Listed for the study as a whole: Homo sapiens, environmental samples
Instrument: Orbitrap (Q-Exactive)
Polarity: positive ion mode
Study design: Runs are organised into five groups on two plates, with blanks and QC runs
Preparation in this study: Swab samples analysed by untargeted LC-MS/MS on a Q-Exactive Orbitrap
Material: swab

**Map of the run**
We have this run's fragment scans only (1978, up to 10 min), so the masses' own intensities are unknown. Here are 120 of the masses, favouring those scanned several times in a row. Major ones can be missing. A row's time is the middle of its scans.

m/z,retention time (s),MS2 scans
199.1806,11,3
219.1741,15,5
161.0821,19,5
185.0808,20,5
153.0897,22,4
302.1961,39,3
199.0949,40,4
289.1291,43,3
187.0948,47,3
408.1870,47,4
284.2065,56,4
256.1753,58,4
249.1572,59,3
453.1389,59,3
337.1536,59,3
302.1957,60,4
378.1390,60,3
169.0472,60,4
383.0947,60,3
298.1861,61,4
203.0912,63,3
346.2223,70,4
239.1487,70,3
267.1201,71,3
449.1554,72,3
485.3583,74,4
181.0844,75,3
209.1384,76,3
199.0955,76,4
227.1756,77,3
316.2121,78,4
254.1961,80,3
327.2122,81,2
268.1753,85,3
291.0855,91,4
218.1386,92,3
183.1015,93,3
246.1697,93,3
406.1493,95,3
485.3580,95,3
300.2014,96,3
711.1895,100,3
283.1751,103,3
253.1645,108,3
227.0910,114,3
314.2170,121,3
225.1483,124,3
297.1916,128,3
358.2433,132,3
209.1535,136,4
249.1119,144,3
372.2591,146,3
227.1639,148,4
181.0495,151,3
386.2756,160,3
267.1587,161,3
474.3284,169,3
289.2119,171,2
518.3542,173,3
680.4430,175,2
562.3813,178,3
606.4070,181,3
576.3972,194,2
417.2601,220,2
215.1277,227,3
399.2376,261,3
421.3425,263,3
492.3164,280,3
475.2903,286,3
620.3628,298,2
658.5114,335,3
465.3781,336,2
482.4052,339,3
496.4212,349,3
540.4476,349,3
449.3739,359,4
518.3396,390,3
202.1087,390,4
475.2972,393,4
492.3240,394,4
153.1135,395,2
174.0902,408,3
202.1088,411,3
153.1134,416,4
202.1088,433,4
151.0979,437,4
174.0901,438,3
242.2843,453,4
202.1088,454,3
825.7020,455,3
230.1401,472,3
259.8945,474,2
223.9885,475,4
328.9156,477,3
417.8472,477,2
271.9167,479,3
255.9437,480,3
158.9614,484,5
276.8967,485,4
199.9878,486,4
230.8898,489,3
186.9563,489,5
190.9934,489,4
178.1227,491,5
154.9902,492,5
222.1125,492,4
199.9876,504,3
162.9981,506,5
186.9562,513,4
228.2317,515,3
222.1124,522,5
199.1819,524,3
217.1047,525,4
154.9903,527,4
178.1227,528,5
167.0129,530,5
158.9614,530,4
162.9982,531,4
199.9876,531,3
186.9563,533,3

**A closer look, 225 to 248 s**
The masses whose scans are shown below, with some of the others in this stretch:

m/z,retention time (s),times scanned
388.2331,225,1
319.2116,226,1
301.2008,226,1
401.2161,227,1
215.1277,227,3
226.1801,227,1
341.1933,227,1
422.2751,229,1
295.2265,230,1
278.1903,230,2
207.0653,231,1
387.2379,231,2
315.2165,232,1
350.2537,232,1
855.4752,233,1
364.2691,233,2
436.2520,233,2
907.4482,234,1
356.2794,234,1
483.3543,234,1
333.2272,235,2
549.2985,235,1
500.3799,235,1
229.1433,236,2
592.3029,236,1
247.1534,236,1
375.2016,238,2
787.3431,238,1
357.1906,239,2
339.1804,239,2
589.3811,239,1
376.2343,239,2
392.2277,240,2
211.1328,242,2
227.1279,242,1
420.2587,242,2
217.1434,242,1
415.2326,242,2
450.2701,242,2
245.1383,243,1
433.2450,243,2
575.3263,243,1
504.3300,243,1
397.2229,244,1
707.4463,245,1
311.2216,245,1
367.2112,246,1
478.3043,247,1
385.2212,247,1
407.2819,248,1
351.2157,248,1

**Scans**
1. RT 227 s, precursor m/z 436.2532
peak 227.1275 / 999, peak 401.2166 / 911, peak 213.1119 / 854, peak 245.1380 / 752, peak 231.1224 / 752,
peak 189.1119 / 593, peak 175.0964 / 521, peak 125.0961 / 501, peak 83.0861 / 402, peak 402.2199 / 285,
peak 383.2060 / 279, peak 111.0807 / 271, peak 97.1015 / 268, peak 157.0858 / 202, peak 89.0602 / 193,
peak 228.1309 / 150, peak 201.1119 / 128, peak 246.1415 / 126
Ion formula probably C20H38NO9+.

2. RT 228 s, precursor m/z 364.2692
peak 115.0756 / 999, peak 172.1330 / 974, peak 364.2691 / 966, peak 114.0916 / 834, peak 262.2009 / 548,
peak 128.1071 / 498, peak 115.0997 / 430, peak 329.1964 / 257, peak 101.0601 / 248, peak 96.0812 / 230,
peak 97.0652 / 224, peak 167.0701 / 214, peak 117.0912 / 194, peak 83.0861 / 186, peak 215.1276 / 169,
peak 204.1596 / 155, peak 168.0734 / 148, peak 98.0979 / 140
Ion formula probably C18H38NO6+.

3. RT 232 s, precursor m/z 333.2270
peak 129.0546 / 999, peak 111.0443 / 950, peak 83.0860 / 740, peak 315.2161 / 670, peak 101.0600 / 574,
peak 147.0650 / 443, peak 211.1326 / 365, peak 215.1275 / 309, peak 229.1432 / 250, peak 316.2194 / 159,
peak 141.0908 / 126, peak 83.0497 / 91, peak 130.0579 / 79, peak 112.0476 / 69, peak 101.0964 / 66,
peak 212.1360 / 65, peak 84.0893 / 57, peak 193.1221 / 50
Likely formula C17H32O6 ([M+H]+, ion C17H33O6+). Likely class: Fatty Acyls.

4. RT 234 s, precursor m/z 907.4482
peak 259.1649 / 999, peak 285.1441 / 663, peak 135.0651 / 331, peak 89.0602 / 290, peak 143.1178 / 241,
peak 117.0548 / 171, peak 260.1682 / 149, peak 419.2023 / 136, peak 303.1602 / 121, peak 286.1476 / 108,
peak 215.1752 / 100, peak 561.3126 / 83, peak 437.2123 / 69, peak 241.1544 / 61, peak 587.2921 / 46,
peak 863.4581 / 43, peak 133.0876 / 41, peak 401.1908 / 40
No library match. No confident formula. By mass alone: 143.1178 C7H15N2O+, 117.0548 C5H9O3+, 89.0602 C4H9O2+.

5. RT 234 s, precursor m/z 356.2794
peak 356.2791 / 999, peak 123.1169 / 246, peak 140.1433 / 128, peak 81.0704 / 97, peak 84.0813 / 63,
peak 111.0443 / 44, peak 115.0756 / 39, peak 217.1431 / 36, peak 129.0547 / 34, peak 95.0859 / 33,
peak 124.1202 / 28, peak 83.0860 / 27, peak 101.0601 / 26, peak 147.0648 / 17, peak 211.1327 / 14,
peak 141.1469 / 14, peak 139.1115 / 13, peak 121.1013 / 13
Assigned ions: 140.1433 C9H18N+, 123.1169 C9H15+, 84.0813 C5H10N+, 81.0704 C6H9+. The ion is C20H38NO4+. Likely class: Fatty Acyls.

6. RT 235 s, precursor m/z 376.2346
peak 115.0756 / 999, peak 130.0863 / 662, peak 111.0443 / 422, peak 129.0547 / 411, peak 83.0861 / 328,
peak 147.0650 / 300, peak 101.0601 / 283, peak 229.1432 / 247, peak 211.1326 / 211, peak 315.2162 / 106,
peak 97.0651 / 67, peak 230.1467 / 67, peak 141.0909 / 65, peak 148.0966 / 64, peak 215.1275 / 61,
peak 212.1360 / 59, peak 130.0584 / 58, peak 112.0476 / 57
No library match. No confident formula. By mass alone: 130.0863 C6H12NO2+, 129.0547 C6H9O3+, 115.0756 C6H11O2+, 111.0443 C6H7O2+, 83.0861 C6H11+.

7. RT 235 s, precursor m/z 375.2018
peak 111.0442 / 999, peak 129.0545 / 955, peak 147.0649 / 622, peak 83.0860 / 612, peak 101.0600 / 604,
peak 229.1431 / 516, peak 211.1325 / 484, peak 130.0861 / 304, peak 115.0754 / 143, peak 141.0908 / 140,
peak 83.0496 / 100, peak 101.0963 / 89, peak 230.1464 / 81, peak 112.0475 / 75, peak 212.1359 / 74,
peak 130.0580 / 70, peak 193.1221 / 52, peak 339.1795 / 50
Peaks explained: 147.0649 C6H11O4+, 129.0545 C6H9O3+, 111.0442 C6H7O2+, 83.0860 C6H11+. Likely formula C18H30O8 ([M+H]+, ion C18H31O8+).
Chance of each structure for C18H30O8 [M+H]+: 6-[6-(5-carboxypentanoyloxy)hexoxy]-6-oxohexanoic acid, O=C(O)CCCCC(=O)OCCCCCCOC(=O)CCCCC(=O)O (0.10); none of these (0.90)

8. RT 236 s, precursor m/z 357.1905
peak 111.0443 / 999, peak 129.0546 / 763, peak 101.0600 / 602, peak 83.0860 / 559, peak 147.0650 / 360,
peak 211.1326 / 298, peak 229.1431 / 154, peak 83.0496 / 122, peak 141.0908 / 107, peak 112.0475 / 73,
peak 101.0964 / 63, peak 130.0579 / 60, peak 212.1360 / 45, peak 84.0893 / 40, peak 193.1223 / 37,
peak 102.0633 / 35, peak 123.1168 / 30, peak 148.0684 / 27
Appears at about the same time as scan 7, and together they fit one molecule, C18H30O8, as [M+H]+ there and [M+H-H2O]+ here. That would make the ion C18H29O7+.

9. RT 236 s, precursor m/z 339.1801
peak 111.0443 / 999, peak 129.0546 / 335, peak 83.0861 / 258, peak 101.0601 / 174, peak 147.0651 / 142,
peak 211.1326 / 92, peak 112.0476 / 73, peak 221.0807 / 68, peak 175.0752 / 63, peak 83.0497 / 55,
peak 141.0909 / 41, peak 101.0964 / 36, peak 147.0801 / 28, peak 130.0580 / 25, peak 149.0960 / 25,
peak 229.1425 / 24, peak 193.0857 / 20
Appears at about the same time as scan 7, and together they fit one molecule, C18H30O8, as [M+H]+ there and [M+H-2H2O]+ here. That would make the ion C18H27O6+.

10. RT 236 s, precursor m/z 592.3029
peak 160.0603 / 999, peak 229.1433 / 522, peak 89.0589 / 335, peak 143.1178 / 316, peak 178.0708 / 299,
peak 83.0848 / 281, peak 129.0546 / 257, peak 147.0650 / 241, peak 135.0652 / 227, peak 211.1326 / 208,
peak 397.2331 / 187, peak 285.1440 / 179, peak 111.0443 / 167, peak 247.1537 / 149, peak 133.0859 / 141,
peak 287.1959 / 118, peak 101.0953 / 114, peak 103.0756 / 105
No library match. No confident formula. By mass alone: 143.1178 C7H15N2O+, 135.0652 C5H11O4+, 129.0546 C6H9O3+, 111.0443 C6H7O2+, 103.0756 C5H11O2+.

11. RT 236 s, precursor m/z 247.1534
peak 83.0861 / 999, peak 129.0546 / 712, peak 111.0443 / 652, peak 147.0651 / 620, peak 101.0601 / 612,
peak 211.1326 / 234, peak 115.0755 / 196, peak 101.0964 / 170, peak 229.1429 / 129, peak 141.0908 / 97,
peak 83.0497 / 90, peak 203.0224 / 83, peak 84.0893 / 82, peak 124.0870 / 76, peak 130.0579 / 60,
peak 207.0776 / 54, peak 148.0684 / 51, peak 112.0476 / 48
Peaks explained: 211.1326 C12H19O3+, 147.0651 C6H11O4+, 129.0546 C6H9O3+, 111.0443 C6H7O2+, 101.0601 C5H9O2+, 83.0861 C6H11+. The ion is C12H23O5+.

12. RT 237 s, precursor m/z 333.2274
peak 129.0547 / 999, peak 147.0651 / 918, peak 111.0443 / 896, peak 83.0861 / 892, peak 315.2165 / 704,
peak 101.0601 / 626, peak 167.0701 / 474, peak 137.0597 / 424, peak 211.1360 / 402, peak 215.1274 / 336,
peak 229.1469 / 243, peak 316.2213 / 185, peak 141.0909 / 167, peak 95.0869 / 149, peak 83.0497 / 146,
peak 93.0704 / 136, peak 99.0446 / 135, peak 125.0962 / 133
Likely formula C17H32O6 ([M+H]+, ion C17H33O6+). Likely class: Fatty Acyls. A better scan would help confirm this.

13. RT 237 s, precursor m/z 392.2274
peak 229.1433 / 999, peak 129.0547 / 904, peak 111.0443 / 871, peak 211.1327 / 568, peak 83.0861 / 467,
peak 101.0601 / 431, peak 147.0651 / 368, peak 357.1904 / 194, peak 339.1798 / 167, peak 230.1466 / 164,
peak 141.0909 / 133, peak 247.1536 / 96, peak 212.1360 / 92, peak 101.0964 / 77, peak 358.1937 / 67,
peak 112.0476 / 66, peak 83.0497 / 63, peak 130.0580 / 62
Appears at about the same time as scan 7, and together they fit one molecule, C18H30O8, as [M+H]+ there and [M+NH4]+ here. So this ion is probably C18H34NO8+.
Chance of each structure for C18H30O8 [M+NH4]+: 6-[6-(5-carboxypentanoyloxy)hexoxy]-6-oxohexanoic acid, O=C(O)CCCCC(=O)OCCCCCCOC(=O)CCCCC(=O)O (0.16); 6-[4-(5-carboxypentanoyloxy)hexoxy]-6-oxohexanoic acid, CCC(CCCOC(=O)CCCCC(=O)O)OC(=O)CCCCC(=O)O (0.04); CC(CCCOC(=O)CCCCC(=O)O)COC(=O)CCCCC(=O)O (0.04); 6-[5-(5-carboxypentanoyloxy)hexoxy]-6-oxohexanoic acid, CC(CCCCOC(=O)CCCCC(=O)O)OC(=O)CCCCC(=O)O (0.04); CC(CCOC(=O)CCCCC(=O)O)CCOC(=O)CCCCC(=O)O (0.03); none of these (0.69)

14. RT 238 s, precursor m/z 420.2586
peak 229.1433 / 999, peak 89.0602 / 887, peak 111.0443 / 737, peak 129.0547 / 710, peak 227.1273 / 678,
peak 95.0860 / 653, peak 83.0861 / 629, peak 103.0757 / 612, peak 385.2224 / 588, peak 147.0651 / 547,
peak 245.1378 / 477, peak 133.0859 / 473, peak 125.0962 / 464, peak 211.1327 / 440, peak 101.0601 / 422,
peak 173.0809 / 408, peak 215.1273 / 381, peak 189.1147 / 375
Ion formula probably C20H38NO8+.
Chance of each structure for C20H34O8 [M+NH4]+: Botcinolide, CCCCC(O)C=CC(=O)OC1C(C)OC(=O)C(C)C(O)C(C)(O)C(O)C1C (0.14); none of these (0.86)

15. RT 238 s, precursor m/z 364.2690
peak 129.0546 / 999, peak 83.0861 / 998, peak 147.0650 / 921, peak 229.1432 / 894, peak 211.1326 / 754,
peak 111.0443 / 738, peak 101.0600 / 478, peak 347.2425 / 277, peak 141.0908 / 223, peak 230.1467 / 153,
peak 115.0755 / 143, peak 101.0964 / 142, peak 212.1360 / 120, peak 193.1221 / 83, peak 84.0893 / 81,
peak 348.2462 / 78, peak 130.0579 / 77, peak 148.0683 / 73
Likely formula C18H34O6 ([M+NH4]+, ion C18H38NO6+).
Chance of each structure for C18H34O6 [M+NH4]+: bis(6-hydroxyhexyl) hexanedioate, O=C(CCCCC(=O)OCCCCCCO)OCCCCCCO (0.26); none of these (0.74)

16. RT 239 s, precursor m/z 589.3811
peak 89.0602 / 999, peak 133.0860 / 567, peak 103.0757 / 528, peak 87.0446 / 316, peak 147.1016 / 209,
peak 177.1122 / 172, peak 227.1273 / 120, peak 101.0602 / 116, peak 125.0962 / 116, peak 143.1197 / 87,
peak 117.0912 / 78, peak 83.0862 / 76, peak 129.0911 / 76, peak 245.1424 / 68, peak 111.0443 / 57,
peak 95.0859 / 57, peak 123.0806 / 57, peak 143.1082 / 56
Assigned product ions: 227.1273 C12H19O4+, 147.1016 C7H15O3+, 103.0757 C5H11O2+, 101.0602 C5H9O2+, 89.0602 C4H9O2+, 87.0446 C4H7O2+. Likely formula C27H56O13 ([M+H]+, ion C27H57O13+).

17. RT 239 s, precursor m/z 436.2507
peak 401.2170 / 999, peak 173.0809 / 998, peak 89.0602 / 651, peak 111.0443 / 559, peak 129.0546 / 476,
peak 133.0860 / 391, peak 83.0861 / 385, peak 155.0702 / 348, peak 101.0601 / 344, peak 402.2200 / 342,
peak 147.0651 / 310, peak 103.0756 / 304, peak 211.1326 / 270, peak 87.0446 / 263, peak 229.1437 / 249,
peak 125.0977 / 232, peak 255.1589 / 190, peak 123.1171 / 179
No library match. No confident formula. By mass alone: 155.0702 C8H11O3+, 129.0546 C6H9O3+, 111.0443 C6H7O2+, 89.0602 C4H9O2+, 83.0861 C6H11+.

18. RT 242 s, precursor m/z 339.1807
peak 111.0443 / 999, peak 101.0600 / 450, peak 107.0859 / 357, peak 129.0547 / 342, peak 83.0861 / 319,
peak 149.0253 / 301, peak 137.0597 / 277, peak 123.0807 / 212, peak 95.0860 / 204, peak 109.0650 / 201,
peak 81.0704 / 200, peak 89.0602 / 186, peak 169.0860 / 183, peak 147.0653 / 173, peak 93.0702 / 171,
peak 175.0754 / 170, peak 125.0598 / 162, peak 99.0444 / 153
Appears at about the same time as scan 7, and the two masses fit one molecule, C18H30O8, as [M+H]+ there and [M+H-2H2O]+ here. The ion is then C18H27O6+.

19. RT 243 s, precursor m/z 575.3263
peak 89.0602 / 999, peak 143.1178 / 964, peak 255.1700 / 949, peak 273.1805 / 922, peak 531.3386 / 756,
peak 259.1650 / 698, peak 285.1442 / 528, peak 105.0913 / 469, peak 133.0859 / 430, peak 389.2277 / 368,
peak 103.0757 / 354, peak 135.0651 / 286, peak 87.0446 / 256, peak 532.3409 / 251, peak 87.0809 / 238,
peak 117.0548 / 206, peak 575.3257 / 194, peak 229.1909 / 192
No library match. No confident formula. Mass differences fit CO2 to 531.3386. By mass alone: 143.1178 C7H15N2O+, 105.0913 C5H13O2+, 103.0757 C5H11O2+, 89.0602 C4H9O2+, 87.0446 C4H7O2+.

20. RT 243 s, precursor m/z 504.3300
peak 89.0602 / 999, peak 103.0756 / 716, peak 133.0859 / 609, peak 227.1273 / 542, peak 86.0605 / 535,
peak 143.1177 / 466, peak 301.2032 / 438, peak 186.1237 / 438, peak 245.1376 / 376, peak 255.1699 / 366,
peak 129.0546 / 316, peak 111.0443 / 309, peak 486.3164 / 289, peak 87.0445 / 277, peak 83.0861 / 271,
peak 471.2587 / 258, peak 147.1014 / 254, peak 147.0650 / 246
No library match. No confident formula. By mass alone: 143.1177 C7H15N2O+, 129.0546 C6H9O3+, 103.0756 C5H11O2+, 89.0602 C4H9O2+, 86.0605 C4H8NO+.

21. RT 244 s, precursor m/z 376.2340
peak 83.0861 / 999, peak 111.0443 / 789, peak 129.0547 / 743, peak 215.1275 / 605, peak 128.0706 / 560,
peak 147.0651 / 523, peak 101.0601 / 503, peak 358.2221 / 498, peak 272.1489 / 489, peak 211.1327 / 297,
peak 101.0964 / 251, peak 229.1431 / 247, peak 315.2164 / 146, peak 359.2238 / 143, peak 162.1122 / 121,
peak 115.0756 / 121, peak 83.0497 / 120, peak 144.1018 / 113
Ion formula probably C18H34NO7+.

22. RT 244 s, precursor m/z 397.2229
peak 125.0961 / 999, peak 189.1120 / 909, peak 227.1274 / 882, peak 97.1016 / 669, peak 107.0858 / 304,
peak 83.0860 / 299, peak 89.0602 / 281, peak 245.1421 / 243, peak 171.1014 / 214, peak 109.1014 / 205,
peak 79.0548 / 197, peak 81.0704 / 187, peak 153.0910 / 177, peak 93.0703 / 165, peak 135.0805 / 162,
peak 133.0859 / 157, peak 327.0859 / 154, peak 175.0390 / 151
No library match. No confident formula. By mass alone: 125.0961 C8H13O+, 107.0858 C8H11+, 97.1016 C7H13+, 89.0602 C4H9O2+, 83.0860 C6H11+.

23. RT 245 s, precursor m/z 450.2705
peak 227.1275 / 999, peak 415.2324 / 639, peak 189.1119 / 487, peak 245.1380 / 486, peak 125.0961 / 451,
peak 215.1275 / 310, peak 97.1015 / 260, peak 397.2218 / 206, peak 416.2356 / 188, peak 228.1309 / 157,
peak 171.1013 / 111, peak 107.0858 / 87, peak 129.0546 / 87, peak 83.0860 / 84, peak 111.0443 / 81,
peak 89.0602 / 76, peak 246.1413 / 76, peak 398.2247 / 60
Ion formula probably C21H40NO9+.

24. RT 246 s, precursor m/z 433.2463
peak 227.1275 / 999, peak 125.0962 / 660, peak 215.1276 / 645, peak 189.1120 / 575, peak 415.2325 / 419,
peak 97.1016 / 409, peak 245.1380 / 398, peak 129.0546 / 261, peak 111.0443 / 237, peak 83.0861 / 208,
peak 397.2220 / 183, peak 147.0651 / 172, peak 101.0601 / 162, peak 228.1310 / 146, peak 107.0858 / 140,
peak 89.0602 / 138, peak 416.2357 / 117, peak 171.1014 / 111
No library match. No confident formula. By mass alone: 129.0546 C6H9O3+, 125.0962 C8H13O+, 111.0443 C6H7O2+, 97.1016 C7H13+, 83.0861 C6H11+.

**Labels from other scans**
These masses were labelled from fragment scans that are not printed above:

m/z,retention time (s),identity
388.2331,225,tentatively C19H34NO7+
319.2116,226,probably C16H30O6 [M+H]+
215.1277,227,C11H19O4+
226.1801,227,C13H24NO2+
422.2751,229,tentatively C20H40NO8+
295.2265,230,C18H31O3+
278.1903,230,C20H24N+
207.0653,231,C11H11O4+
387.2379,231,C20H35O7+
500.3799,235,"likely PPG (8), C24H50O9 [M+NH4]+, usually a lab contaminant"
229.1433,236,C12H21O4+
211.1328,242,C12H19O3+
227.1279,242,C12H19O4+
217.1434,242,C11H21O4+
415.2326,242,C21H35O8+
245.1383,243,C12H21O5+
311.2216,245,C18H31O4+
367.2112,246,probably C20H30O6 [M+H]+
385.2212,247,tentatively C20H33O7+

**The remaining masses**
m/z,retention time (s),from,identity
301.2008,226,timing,probably [M+H-H2O]+ of the molecule that gives 319.2116 (C16H30O6)
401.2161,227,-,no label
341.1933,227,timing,probably [M+Na]+ of the molecule that gives 319.2116 (C16H30O6)
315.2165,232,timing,probably [M+H-H2O]+ of the molecule that gives 333.2272 (C17H32O6)
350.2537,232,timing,probably [M+NH4]+ of the molecule that gives 333.2272 (C17H32O6)
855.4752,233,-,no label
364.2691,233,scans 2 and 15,probably C18H34O6 [M+NH4]+
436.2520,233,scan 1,tentatively C20H38NO9+
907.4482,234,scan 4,no label
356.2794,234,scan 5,C20H38NO4+
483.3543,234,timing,"probably [M+H]+ of the molecule that gives 500.3799 (likely PPG (8)), usually a lab contaminant"
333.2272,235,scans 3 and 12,probably C17H32O6 [M+H]+
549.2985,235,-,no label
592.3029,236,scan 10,no label
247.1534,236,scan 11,C12H23O5+
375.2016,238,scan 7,probably C18H30O8 [M+H]+
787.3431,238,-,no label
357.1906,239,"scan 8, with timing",probably [M+H-H2O]+ of the molecule that gives 375.2016 (C18H30O8)
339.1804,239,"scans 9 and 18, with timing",probably [M+H-2H2O]+ of the molecule that gives 375.2016 (C18H30O8)
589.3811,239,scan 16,probably C27H56O13 [M+H]+
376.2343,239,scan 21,tentatively C18H34NO7+
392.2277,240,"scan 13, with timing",probably [M+NH4]+ of the molecule that gives 375.2016 (C18H30O8)
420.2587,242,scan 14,tentatively C20H38NO8+
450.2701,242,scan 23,tentatively C21H40NO9+
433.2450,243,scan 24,no label
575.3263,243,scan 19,no label
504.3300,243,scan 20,no label
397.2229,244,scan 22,no label
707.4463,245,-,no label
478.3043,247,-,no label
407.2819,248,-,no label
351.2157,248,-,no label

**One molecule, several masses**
- At 226 s, 3 masses probably come from one molecule, C16H30O6: 319.2116 [M+H]+, 341.1933 [M+Na]+ and 301.2008 [M+H-H2O]+.
- At 235 s, 3 masses probably come from one molecule, C17H32O6: 333.2272 [M+H]+, 350.2537 [M+NH4]+ and 315.2165 [M+H-H2O]+.
- At 235 s, 2 masses probably come from one molecule, likely PPG (8) (C24H50O9), usually a lab contaminant: 500.3799 [M+NH4]+ and 483.3543 [M+H]+.
- At 238 s, 4 masses probably come from one molecule, C18H30O8: 375.2016 [M+H]+, 392.2277 [M+NH4]+, 357.1906 [M+H-H2O]+ and 339.1804 [M+H-2H2O]+.